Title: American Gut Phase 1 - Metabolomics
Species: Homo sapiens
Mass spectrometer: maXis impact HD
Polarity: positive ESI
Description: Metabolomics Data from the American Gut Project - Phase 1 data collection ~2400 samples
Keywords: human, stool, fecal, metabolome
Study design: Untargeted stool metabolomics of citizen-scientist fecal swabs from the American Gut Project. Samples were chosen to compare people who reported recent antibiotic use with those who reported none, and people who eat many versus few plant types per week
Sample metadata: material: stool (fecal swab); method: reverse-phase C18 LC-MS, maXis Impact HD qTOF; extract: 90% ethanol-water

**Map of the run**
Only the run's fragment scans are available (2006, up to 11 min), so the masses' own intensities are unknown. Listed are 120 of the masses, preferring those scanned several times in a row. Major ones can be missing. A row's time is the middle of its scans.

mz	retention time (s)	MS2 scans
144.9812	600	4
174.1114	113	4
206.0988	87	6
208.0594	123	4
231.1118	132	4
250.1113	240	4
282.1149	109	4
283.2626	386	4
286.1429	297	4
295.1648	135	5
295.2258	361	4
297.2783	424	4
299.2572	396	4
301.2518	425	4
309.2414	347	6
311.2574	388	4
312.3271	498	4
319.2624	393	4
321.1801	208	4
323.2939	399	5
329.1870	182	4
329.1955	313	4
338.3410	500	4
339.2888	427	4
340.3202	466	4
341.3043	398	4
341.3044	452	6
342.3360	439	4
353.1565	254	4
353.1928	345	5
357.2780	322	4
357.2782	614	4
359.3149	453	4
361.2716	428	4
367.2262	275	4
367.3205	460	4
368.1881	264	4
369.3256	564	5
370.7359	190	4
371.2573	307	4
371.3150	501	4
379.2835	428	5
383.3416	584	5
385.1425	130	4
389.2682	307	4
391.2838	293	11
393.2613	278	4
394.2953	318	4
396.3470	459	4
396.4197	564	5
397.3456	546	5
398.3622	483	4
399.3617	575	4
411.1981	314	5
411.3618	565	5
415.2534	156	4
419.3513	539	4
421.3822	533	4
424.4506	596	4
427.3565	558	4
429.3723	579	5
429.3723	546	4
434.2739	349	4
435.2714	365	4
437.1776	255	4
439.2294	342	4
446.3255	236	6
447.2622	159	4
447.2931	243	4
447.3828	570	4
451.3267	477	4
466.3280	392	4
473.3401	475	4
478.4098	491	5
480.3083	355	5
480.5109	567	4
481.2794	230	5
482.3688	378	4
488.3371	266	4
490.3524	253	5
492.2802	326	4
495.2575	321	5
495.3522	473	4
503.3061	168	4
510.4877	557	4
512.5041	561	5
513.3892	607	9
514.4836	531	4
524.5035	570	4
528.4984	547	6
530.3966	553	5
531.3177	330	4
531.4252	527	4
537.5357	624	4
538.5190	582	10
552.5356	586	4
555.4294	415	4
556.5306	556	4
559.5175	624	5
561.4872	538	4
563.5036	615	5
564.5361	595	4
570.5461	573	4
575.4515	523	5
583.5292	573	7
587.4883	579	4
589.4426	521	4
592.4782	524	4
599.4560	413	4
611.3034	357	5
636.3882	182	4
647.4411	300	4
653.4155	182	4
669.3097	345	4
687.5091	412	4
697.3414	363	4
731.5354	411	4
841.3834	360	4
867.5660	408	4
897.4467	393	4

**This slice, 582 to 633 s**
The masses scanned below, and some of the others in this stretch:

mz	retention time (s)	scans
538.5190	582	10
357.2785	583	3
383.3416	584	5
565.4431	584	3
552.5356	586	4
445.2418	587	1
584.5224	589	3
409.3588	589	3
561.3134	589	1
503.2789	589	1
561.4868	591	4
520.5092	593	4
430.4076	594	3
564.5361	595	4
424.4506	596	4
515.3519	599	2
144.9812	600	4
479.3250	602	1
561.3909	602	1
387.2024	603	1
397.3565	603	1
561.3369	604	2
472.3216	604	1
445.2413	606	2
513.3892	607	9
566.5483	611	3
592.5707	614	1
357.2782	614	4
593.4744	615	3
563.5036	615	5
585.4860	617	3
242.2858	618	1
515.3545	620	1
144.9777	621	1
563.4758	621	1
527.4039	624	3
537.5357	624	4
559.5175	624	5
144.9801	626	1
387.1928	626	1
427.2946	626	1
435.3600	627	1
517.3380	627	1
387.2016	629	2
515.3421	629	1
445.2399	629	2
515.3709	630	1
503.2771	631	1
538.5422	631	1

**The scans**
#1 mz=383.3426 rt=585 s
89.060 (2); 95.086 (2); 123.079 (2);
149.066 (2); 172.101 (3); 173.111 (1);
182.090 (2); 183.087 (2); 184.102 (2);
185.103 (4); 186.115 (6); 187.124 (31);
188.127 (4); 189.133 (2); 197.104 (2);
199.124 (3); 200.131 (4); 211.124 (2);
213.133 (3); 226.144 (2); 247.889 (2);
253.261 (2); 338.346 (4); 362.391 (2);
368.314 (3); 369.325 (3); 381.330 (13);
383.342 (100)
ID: Best ion formula, uncertain: C26H43N2+. This scan alone may not settle the call.

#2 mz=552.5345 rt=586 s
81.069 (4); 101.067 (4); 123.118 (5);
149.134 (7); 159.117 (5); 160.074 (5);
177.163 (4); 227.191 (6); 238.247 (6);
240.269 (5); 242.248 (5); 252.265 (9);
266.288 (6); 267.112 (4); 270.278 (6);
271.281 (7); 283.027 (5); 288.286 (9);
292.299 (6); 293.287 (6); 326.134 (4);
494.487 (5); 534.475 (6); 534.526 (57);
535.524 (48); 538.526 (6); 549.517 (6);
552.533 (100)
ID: Likely the lipid Cer 35:1;O2 (C35H69NO3, [M+H]+). Confidence 0.75.
Peaks: 552.533 = precursor; 534.526 = C35H68NO2+; 494.487 = C32H64NO2+; 292.299 = C20H38N+; 288.286 = C17H38NO2+; 270.278 = C17H36NO+; 252.265 = C17H34N+; 242.248 = C15H32NO+; 240.269 = C16H34N+; 177.163 = C13H21+; 159.117 = C12H15+; 81.069 = C6H9+

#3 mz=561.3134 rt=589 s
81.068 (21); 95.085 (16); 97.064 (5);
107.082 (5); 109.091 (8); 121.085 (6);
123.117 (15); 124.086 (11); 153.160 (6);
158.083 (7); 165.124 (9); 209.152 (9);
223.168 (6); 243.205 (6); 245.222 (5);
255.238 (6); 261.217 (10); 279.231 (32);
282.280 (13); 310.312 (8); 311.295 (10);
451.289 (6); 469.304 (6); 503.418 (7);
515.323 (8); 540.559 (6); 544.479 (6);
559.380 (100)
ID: Small ions: 123.117 C9H15+, 121.085 C5H13O3+, 95.085 C7H11+. No confident formula. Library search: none.

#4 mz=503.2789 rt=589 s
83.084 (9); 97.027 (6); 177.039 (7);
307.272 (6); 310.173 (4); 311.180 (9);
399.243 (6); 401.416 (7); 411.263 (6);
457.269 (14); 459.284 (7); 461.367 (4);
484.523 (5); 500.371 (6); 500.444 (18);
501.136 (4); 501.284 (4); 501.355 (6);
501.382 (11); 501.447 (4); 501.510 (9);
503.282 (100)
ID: Neutral losses: CH2O2 to 457.269. Small ions: 83.084 C6H11+. No confident formula. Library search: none.

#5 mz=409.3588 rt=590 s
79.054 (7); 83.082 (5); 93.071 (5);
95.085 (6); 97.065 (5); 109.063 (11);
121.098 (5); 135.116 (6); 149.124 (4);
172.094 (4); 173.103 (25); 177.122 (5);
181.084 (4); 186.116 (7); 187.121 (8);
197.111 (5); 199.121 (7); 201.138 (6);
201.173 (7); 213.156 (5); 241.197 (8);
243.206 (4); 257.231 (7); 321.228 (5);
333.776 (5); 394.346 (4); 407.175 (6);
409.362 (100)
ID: Small ions: 93.071 C7H9+, 79.054 C6H7+. No confident formula. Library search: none.

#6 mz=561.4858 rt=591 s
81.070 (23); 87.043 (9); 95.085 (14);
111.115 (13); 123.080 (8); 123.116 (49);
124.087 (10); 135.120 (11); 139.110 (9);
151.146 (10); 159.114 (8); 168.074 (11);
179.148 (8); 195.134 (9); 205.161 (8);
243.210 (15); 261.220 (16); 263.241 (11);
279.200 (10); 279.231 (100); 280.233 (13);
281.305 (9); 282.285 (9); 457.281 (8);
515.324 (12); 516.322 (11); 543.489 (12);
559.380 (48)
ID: Best ion formula, uncertain: C36H65O4+. Confidence 0.59.
Peaks: 279.231 = C18H31O2+; 261.220 = C18H29O+; 243.210 = C18H27+; 151.146 = C11H19+; 139.110 = C9H15O+; 123.116 = C9H15+; 123.080 = C8H11O+; 111.115 = C8H15+; 95.085 = C7H11+; 87.043 = C4H7O2+; 81.070 = C6H9+
Possible structures for C36H64O4 [M+H]+ (probability): CCC=CCC=CCC=CCCCCCCCC(=O)OC(CCCCCCCCCCCCCCC)CC(=O)O (18%); CCC=CCC=CCC=CCCCCCCCC(=O)OC(CCCCCCCCC)CCCCCCCC(=O)O (6%); CCC=CCC=CCC=CCCCCCCCC(=O)OC(CCCCC)CCCCCCCCCCCC(=O)O (4%); CCC=CCC=CCC=CCCCCCCCC(=O)OC(CCCCCCCCCCC)CCCCCC(=O)O (4%); CCC=CCC=CCC=CCCCCCCCC(=O)OC(CCCCCCCCCCCCC)CCCC(=O)O (4%); none of these (64%)

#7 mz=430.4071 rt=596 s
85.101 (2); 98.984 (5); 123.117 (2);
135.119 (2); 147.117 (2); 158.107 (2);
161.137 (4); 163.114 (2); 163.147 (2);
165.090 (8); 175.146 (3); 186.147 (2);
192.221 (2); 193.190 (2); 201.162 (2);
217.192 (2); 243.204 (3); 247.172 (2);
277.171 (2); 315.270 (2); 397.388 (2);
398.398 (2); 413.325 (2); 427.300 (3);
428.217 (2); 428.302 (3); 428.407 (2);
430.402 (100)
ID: Best ion formula, uncertain: C29H52NO+. This scan alone may not settle the call.

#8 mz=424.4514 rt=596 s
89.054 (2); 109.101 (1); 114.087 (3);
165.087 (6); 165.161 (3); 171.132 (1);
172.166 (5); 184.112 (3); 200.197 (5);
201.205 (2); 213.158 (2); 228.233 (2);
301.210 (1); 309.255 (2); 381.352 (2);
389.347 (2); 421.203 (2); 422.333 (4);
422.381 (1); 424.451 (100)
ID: Best ion formula, uncertain: C28H58NO+. This scan alone may not settle the call.

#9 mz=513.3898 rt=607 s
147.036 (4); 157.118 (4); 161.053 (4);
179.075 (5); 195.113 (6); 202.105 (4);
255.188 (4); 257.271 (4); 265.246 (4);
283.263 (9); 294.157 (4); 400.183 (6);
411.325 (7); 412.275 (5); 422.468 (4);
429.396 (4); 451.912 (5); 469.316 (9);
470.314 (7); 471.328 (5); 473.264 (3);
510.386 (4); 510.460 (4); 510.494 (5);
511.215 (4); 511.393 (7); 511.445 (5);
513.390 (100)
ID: Best ion formula, uncertain: C33H53O4+. This scan alone may not settle the call.

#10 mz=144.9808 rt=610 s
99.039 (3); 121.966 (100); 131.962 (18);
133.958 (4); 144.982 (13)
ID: Likely inorganic or metal-containing ion. Confidence 0.80.

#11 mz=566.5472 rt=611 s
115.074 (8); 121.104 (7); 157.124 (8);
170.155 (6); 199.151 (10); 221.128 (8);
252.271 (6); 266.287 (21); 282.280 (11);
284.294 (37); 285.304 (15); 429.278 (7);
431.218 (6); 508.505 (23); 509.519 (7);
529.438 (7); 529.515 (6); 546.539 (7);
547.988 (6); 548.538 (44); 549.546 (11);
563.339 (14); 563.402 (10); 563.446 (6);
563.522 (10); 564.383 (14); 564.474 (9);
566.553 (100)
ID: Likely the lipid Cer 36:1;O2 (C36H71NO3, [M+H]+).

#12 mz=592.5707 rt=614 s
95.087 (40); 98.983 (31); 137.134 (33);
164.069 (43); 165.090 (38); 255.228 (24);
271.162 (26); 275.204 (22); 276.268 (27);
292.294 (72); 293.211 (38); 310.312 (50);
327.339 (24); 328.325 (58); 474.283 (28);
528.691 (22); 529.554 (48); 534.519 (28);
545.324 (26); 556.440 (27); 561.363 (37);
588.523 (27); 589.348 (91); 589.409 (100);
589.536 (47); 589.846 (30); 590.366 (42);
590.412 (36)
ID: Best ion formula, uncertain: C38H74NO3+. This scan alone may not settle the call. Much of the strong signal is not assigned to this ion.

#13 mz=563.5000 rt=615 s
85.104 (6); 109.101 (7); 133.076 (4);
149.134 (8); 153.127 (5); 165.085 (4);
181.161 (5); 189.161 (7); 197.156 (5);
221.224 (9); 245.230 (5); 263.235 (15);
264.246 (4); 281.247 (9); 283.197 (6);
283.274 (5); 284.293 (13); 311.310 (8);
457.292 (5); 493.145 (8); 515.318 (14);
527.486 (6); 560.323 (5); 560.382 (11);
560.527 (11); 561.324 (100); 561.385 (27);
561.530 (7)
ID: The ion is C36H67O4+. This scan alone may not settle the call. Much of the strong signal is not assigned to this ion.

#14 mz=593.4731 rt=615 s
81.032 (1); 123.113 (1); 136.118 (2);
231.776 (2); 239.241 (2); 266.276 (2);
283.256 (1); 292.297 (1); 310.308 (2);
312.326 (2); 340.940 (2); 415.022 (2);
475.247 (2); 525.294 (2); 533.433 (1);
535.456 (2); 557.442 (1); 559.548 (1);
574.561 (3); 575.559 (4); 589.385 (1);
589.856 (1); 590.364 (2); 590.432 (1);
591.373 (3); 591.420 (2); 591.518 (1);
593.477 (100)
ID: Best ion formula, uncertain: C36H65O6+. This scan alone may not settle the call.

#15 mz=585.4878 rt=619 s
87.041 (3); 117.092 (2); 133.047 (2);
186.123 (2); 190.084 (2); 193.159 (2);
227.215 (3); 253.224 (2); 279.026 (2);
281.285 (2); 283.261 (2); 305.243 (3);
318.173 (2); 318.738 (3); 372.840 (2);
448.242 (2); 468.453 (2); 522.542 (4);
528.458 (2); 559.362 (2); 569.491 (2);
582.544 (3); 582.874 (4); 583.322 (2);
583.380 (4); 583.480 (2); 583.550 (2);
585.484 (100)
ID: Best ion formula, uncertain: C38H65O4+. This scan alone may not settle the call.

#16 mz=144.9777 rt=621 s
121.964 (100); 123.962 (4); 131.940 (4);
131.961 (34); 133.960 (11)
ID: Likely inorganic or metal-containing ion. This scan alone may not settle the call. Confidence 0.71.

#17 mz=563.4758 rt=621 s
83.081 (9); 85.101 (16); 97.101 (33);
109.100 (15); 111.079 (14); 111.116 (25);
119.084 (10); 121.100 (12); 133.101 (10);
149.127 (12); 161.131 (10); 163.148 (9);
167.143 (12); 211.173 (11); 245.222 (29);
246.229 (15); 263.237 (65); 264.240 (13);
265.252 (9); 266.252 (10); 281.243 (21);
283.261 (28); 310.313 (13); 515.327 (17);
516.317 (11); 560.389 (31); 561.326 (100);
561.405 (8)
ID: Small ions: 167.143 C11H19O+, 163.148 C12H19+, 133.101 C10H13+, 111.116 C8H15+, 97.101 C7H13+, 85.101 C6H13+. No confident formula. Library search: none.

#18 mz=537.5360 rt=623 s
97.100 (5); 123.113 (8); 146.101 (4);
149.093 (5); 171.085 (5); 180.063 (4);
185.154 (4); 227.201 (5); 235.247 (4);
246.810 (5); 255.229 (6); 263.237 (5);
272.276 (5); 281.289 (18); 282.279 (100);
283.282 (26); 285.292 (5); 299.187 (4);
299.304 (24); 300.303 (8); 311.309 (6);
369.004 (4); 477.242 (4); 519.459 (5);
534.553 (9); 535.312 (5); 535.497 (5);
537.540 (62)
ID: Small ions: 97.100 C7H13+. Candidate ion formulas, none certain: C34H69N2O2+ 0.18. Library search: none.

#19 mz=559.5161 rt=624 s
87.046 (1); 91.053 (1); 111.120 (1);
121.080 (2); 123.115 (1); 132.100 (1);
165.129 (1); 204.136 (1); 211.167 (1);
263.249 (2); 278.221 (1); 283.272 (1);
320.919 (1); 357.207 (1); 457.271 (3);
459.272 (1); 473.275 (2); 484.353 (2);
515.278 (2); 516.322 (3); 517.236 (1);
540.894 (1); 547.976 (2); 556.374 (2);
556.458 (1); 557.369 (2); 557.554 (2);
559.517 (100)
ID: Best ion formula, uncertain: C34H68N2NaO2+. This ion alone may not settle the call.

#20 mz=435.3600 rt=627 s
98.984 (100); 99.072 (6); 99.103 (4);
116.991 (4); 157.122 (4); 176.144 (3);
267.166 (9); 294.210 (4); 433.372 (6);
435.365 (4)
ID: [M+H]+ of C24H51O4P; best candidate, uncertain: Tris(2-ethylhexyl)phosphate, CCCCC(CC)COP(=O)(OCC(CC)CCCC)OCC(CC)CCCC. Confidence 0.67. Class: Organic phosphoric acids and derivatives.
Peaks: 98.984 = H4O4P+
Possible structures for C24H51O4P [M+H]+ (probability): Tris(2-ethylhexyl)phosphate, CCCCC(CC)COP(=O)(OCC(CC)CCCC)OCC(CC)CCCC (67%); dodecyl dihexyl phosphate, CCCCCCCCCCCCOP(=O)(OCCCCCC)OCCCCCC (5%); none of these (28%)

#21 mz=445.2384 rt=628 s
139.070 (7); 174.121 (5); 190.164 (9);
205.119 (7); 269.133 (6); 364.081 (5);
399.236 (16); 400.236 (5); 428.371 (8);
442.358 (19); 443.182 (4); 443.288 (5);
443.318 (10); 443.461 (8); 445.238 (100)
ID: The ion is C27H30FN4O+. This scan alone may not settle the call.

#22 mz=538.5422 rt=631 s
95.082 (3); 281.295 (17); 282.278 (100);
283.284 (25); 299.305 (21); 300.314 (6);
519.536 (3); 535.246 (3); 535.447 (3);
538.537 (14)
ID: Best ion formula, uncertain: C34H69N2O2+. The selected precursor is its M+1 isotope peak. Confidence 0.62.

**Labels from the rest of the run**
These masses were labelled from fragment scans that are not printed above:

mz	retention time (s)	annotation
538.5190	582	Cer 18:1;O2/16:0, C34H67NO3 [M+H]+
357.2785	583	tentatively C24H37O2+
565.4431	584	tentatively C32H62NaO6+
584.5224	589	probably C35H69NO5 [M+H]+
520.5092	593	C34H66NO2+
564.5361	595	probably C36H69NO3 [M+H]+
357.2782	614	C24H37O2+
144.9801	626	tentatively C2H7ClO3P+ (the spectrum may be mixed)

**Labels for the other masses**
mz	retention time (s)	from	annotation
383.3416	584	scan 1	tentatively C26H43N2+
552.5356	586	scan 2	likely Cer 35:1;O2, C35H69NO3 [M+H]+
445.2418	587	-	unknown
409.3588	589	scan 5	unknown
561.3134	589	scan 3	unknown
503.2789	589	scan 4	unknown
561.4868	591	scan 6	tentatively C36H65O4+
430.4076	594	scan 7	tentatively C29H52NO+
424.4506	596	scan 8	tentatively C28H58NO+
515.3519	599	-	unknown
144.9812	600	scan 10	probably an inorganic or metal-containing ion
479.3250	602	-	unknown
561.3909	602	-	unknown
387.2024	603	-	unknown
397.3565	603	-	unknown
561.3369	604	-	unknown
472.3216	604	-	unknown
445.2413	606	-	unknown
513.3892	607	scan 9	tentatively C33H53O4+
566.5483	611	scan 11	likely Cer 36:1;O2, C36H71NO3 [M+H]+
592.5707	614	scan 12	tentatively C38H74NO3+ (the spectrum may be mixed)
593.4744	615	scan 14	tentatively C36H65O6+
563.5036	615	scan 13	probably C36H67O4+ (the spectrum may be mixed)
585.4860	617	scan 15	tentatively C38H65O4+
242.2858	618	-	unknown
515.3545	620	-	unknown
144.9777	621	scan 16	probably an inorganic or metal-containing ion
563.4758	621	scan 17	unknown
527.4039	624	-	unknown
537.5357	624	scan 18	unknown
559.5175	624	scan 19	tentatively C34H68N2NaO2+
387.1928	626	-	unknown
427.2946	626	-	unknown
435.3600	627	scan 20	tentatively Tris(2-ethylhexyl)phosphate, C24H51O4P [M+H]+, usually a lab contaminant
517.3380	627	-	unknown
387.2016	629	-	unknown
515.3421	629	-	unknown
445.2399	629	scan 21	probably C27H30FN4O+
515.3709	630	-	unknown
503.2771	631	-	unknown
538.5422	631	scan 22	perhaps an isotope peak of C34H69N2O2+